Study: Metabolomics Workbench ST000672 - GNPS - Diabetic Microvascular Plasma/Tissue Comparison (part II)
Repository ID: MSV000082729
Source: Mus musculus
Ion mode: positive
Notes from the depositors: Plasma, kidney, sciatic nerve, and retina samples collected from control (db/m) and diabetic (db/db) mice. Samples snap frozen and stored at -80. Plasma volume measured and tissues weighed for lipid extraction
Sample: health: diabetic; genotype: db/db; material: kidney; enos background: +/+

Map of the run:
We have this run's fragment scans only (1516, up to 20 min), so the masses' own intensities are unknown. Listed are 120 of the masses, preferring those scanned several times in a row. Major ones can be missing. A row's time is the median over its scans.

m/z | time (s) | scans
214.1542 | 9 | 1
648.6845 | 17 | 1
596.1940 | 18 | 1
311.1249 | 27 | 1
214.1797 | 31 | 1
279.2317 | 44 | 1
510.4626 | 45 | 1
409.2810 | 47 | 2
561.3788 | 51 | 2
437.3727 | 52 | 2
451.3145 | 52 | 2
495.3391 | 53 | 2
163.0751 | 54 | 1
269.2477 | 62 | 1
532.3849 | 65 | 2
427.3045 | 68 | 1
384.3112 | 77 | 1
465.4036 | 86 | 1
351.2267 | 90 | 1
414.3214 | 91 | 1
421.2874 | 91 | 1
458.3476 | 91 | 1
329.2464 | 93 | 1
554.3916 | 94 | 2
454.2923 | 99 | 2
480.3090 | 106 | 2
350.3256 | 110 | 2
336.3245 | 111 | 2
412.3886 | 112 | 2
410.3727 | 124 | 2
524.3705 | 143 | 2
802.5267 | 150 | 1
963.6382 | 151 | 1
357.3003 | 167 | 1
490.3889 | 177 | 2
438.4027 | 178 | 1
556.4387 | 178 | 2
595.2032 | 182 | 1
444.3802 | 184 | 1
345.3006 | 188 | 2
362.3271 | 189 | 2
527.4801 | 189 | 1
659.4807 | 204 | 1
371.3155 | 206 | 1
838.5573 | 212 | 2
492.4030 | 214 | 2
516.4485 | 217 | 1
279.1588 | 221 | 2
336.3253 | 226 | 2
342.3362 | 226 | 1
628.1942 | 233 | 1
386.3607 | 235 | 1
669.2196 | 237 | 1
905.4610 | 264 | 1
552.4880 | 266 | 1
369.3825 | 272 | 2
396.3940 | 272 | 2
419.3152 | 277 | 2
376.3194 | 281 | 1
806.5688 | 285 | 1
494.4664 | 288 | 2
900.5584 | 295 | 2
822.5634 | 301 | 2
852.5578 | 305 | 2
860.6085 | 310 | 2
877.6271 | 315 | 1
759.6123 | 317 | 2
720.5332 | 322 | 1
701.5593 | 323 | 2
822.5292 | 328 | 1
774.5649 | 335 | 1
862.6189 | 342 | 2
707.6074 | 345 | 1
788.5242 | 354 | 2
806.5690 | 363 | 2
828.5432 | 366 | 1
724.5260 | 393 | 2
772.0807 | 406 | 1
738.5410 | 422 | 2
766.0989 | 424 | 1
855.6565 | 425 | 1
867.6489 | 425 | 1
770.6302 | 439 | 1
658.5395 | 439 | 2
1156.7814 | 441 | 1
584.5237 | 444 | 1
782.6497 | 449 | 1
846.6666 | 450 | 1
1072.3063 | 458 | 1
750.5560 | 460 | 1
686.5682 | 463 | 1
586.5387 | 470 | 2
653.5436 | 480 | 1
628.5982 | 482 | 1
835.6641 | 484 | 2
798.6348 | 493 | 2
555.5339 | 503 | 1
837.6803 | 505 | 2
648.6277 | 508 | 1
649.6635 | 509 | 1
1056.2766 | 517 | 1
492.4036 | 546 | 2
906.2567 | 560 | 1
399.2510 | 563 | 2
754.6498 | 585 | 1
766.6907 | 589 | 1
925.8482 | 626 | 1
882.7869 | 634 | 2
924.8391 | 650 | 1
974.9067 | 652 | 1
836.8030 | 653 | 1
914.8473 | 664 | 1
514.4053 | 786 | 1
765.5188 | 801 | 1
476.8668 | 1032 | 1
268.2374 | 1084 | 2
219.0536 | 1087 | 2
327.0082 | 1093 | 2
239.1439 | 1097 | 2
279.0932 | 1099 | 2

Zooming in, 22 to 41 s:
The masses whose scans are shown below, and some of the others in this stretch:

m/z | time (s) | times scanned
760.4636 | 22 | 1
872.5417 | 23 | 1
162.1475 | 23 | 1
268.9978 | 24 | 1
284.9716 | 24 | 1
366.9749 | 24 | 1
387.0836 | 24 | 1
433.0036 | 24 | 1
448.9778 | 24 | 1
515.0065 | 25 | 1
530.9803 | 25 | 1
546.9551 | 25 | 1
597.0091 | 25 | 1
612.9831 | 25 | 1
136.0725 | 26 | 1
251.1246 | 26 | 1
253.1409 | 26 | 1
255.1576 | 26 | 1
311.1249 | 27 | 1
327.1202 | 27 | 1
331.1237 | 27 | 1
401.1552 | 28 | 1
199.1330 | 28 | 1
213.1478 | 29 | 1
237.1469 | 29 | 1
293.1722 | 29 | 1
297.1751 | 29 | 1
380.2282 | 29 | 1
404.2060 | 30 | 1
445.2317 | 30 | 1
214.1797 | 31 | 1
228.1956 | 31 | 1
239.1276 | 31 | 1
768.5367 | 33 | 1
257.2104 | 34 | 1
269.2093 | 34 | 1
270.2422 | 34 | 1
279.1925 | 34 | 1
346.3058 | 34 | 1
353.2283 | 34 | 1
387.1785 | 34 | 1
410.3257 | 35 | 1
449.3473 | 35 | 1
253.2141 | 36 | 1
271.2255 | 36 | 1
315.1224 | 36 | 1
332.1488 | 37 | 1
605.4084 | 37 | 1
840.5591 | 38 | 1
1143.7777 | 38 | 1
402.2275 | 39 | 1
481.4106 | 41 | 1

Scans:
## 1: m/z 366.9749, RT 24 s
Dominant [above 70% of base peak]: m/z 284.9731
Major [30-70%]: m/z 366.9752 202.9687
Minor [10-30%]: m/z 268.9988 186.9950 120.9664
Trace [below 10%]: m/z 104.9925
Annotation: Likely inorganic or metal-containing ion.

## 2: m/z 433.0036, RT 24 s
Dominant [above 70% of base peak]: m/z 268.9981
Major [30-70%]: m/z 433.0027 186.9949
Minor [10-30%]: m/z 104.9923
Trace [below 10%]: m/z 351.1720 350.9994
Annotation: Likely salt cluster ion: C10H15O10Na6+.

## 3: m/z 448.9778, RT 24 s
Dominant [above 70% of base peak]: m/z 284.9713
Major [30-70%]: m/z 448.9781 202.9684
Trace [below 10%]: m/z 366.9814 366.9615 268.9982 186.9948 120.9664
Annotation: Likely inorganic or metal-containing ion.

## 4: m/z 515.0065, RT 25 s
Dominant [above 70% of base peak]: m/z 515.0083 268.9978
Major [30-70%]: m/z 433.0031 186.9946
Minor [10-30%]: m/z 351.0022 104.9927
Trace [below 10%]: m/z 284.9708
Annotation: Likely salt cluster ion: C12H18O12Na7+.

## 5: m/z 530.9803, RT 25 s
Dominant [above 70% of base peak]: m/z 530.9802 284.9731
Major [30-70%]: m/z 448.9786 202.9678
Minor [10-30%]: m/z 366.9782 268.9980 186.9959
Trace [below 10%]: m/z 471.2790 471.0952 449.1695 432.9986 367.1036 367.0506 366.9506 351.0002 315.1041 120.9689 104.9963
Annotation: Likely inorganic or metal-containing ion.

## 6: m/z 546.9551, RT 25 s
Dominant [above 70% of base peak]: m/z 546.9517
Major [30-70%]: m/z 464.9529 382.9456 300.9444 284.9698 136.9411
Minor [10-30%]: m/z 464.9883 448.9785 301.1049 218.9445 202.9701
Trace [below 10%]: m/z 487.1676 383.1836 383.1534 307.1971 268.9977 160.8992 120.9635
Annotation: Likely inorganic or metal-containing ion.

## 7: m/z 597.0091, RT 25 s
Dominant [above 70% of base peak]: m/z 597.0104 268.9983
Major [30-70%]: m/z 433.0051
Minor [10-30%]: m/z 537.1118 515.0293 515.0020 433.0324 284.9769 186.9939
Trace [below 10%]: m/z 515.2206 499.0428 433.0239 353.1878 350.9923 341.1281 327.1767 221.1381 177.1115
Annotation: Likely salt cluster ion: C14H21O14Na8+. A better scan would help confirm this.

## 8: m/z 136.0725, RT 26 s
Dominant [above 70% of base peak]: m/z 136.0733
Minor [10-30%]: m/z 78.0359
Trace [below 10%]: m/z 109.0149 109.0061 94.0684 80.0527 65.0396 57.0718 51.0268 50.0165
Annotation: Ion formula probably C6H11NNaO+. This ion alone may not settle the call.

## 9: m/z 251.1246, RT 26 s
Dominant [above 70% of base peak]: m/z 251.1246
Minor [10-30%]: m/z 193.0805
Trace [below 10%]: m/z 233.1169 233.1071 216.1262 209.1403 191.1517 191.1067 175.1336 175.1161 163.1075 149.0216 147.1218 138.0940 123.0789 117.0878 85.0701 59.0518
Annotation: Ion formula probably C12H20NaO4+.

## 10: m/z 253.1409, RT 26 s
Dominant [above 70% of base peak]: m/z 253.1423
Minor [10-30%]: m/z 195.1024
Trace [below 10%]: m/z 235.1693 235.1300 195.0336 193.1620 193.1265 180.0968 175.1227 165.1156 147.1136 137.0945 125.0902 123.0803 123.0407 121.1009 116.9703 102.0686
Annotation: Ion formula probably C12H22NaO4+.

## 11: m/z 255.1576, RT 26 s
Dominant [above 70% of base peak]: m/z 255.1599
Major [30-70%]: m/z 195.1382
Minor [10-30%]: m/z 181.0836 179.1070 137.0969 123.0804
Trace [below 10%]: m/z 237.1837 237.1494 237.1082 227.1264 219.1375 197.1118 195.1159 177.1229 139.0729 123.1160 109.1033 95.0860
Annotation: C14H23O4+; most likely C14H22O4 as [M+H]+. No structure assigned. A better scan would help confirm this.
Fragment ions: 95.0860 C7H11+ (C7H12O4 lost); 123.0804 C8H11O+ (C6H12O3 lost); 137.0969 C9H13O+ (C5H10O3 lost); 179.1070 C11H15O2+ (C3H8O2 lost); 195.1382 C12H19O2+ (C2H4O2 lost); 219.1375 C14H19O2+ (2 H2O lost); 237.1494 C14H21O3+ (H2O lost); 255.1599 C14H23O4+ precursor

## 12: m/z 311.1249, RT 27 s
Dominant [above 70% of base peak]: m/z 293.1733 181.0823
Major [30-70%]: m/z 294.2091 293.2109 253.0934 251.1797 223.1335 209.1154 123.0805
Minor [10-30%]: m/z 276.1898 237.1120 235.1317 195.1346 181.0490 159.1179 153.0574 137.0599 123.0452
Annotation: Ion formula probably C14H19N2O6+. The call may need more than this one scan.

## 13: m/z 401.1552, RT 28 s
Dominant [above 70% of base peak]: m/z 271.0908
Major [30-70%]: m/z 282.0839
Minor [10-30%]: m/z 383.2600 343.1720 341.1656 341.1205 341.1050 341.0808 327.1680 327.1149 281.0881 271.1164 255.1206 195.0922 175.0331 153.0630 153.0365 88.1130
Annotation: Fragments with one fitting formula: 88.1130 C5H14N+. Formula: undetermined. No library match.

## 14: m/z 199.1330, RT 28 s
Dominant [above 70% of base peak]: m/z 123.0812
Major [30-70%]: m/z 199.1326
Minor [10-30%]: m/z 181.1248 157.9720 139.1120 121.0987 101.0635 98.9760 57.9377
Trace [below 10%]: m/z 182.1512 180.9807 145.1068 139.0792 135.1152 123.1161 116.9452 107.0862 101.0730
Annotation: Composition C11H19O3+; not identified further.
Ranked candidates for C11H18O3 [M+H]+: 4-[(2S,4S)-2-methoxy-5-methylideneoxan-4-yl]butan-2-one, C=C1COC(OC)CC1CCC(C)=O 0.09; 4,5-dimethyl-5-(4-oxopentyl)oxolan-2-one, CC(=O)CCCC1(C)OC(=O)CC1C 0.05; Aeginetolide, CC1(C)CCCC2(C)OC(=O)CC12O 0.04; not listed 0.82
Fragment ions: 107.0862 C8H11+ (C3H8O3 lost); 123.0812 C8H11O+ (C3H8O2 lost); 139.1120 C9H15O+ (C2H4O2 lost); 199.1326 C11H19O3+ precursor

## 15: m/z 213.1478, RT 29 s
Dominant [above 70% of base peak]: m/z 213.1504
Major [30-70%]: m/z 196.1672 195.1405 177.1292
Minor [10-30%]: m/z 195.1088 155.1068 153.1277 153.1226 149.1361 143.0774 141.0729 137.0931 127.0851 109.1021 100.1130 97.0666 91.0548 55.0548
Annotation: Composition C12H21O3+; not identified further.

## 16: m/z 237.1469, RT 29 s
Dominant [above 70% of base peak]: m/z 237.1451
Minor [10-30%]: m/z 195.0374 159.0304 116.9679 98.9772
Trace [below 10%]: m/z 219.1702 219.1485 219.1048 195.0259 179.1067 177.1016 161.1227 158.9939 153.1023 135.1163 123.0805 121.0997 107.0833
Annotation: Fragments with one fitting formula: 135.1163 C10H15+. Formula: undetermined. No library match.

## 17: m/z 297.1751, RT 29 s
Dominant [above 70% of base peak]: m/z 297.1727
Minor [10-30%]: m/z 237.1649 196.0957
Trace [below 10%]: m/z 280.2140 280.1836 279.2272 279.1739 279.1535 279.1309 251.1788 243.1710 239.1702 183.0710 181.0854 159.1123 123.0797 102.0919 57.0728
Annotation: Fragments with one fitting formula: 102.0919 C5H12NO+. Formula: undetermined. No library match.

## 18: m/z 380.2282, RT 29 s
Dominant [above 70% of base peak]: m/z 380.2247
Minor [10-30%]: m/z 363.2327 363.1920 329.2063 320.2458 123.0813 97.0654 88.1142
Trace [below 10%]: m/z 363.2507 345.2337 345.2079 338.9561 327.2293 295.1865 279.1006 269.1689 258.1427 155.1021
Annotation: Fragments with one fitting formula: 123.0813 C8H11O+, 97.0654 C6H9O+. Formula: undetermined. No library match.

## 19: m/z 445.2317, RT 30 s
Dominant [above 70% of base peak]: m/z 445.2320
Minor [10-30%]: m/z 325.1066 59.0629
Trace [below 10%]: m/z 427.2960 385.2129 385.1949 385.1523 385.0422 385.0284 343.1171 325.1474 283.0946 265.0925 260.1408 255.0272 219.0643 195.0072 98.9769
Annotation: Composition C24H33N2O6+; not identified further. This ion alone may not settle the call.

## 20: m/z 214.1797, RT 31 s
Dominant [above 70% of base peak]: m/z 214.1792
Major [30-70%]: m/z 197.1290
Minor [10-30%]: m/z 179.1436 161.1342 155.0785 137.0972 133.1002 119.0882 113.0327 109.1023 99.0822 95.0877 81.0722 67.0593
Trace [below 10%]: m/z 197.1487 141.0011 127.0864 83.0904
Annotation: Composition C12H24NO2+; not identified further.

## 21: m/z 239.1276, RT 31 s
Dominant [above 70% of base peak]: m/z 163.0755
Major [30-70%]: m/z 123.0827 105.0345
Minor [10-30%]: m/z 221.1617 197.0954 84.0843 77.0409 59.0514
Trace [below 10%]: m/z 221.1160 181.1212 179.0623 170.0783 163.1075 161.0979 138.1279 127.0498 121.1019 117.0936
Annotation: Fragments with one fitting formula: 163.1075 C6H15N2O3+, 121.1019 C9H13+. Formula: undetermined. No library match.

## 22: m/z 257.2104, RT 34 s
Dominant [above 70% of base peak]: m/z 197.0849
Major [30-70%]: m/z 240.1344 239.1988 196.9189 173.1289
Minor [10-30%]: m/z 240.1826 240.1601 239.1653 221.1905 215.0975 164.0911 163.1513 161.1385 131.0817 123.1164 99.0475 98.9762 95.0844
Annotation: Ion formula probably C15H29O3+.

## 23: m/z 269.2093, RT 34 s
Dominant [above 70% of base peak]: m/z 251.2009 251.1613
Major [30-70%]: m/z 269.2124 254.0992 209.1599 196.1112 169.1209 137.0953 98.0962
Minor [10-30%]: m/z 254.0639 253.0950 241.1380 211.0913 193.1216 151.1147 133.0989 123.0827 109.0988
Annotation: Precursor loses H2O to 251.2009. Formula: undetermined. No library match.

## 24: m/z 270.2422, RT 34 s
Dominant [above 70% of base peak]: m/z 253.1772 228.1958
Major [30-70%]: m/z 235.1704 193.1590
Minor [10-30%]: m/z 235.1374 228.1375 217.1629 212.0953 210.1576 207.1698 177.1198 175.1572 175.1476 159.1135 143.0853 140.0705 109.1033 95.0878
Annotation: Precursor loses C3H6 to 228.1958. Formula: undetermined. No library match.

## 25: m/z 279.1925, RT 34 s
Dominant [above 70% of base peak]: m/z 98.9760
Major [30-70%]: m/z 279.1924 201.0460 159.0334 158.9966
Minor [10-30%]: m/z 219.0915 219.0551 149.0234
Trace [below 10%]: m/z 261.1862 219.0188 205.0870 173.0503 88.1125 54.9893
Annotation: Ion formula probably C15H28NaO3+. This ion alone may not settle the call. Much of the strong signal is not assigned to this ion.

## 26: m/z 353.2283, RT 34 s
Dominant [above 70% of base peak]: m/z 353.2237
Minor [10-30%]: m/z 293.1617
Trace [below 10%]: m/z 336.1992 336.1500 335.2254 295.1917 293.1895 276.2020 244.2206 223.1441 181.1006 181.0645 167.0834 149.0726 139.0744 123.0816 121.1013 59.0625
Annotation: Fragments with one fitting formula: 123.0816 C8H11O+, 121.1013 C9H13+. Formula: undetermined. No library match.

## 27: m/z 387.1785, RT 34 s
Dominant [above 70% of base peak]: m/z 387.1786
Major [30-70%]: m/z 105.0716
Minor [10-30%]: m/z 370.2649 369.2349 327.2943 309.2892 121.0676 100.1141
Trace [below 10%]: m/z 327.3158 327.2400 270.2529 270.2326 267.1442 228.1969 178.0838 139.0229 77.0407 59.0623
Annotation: C22H27O6+; most likely C22H26O6 as [M+H]+. No structure assigned.

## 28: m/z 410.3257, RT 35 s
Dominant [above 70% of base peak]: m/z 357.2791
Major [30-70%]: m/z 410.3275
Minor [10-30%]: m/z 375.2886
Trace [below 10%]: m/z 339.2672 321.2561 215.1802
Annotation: ChenoDeoxyCholic acid, CC(CCC(=O)O)C1CCC2C3C(O)CC4CC(O)CCC4(C)C3CCC12C or a close isomer (C24H40O4, [M+NH4]+). Likely class: Steroids and steroid derivatives.
Fragment ions: 339.2672 C24H35O+; 357.2791 C24H37O2+ (2 H2O + NH3 lost); 375.2886 C24H39O3+ (H2O + NH3 lost); 410.3275 C24H44NO4+ precursor

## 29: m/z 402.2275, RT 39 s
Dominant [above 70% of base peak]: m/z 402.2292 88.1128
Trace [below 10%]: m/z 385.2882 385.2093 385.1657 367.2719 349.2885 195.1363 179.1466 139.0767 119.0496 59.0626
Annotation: Tentative formulas, best first: C23H32NO5+ 0.67. The first would be C23H31NO5 as [M+H]+. If C23H32NO5+: peaks explained: 119.0496 C8H7O+, 88.1128 C5H14N+. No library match.

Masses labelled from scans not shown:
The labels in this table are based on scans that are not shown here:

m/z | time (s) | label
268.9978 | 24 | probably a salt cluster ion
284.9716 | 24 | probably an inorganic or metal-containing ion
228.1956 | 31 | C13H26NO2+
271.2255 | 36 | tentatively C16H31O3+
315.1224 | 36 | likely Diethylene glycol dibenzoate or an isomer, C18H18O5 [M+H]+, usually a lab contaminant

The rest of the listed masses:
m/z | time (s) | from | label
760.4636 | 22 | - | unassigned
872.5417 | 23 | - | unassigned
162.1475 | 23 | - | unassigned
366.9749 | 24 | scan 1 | probably an inorganic or metal-containing ion
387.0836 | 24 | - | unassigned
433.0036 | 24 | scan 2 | probably a salt cluster ion
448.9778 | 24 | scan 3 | probably an inorganic or metal-containing ion
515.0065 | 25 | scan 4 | probably a salt cluster ion
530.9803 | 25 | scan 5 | probably an inorganic or metal-containing ion
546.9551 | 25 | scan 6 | probably an inorganic or metal-containing ion
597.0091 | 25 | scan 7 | probably a salt cluster ion
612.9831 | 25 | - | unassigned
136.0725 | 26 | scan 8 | tentatively C6H11NNaO+
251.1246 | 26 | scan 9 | tentatively C12H20NaO4+
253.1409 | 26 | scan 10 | tentatively C12H22NaO4+
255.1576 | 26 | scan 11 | probably C14H22O4 [M+H]+
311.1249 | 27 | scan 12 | tentatively C14H19N2O6+
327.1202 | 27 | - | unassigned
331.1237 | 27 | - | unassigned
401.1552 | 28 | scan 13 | unassigned
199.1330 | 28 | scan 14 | C11H19O3+
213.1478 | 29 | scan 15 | probably C12H21O3+
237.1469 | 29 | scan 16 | unassigned
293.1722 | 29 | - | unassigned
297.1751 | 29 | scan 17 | unassigned
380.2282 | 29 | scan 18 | unassigned
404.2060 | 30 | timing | probably [M+NH4]+ of the molecule that gives 387.1785 (C22H26O6)
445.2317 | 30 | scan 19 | probably C24H33N2O6+
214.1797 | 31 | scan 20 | probably C12H24NO2+
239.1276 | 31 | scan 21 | unassigned
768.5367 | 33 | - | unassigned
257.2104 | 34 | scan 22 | tentatively C15H29O3+
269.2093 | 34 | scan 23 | unassigned
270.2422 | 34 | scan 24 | unassigned
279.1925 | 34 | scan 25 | tentatively C15H28NaO3+ (the spectrum may be mixed)
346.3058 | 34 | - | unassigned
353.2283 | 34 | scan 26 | unassigned
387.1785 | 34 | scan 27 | probably C22H26O6 [M+H]+
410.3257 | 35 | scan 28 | ChenoDeoxyCholic acid or an isomer, C24H40O4 [M+NH4]+
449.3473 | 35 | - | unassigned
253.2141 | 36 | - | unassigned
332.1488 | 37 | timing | probably [M+NH4]+ of the molecule that gives 315.1224 (likely Diethylene glycol dibenzoate or an isomer), usually a lab contaminant
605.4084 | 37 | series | likely an ethoxylated polymer, one of a series 44.026 Da apart in neutral mass
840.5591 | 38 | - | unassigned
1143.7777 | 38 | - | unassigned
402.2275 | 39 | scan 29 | unassigned
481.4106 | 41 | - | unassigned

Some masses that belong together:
- At 34 s, 2 masses probably come from one molecule, C22H26O6: 387.1785 [M+H]+ and 404.2060 [M+NH4]+.
- At 36 s, 2 masses probably come from one molecule, likely Diethylene glycol dibenzoate or an isomer (C18H18O5), usually a lab contaminant: 315.1224 [M+H]+ and 332.1488 [M+NH4]+.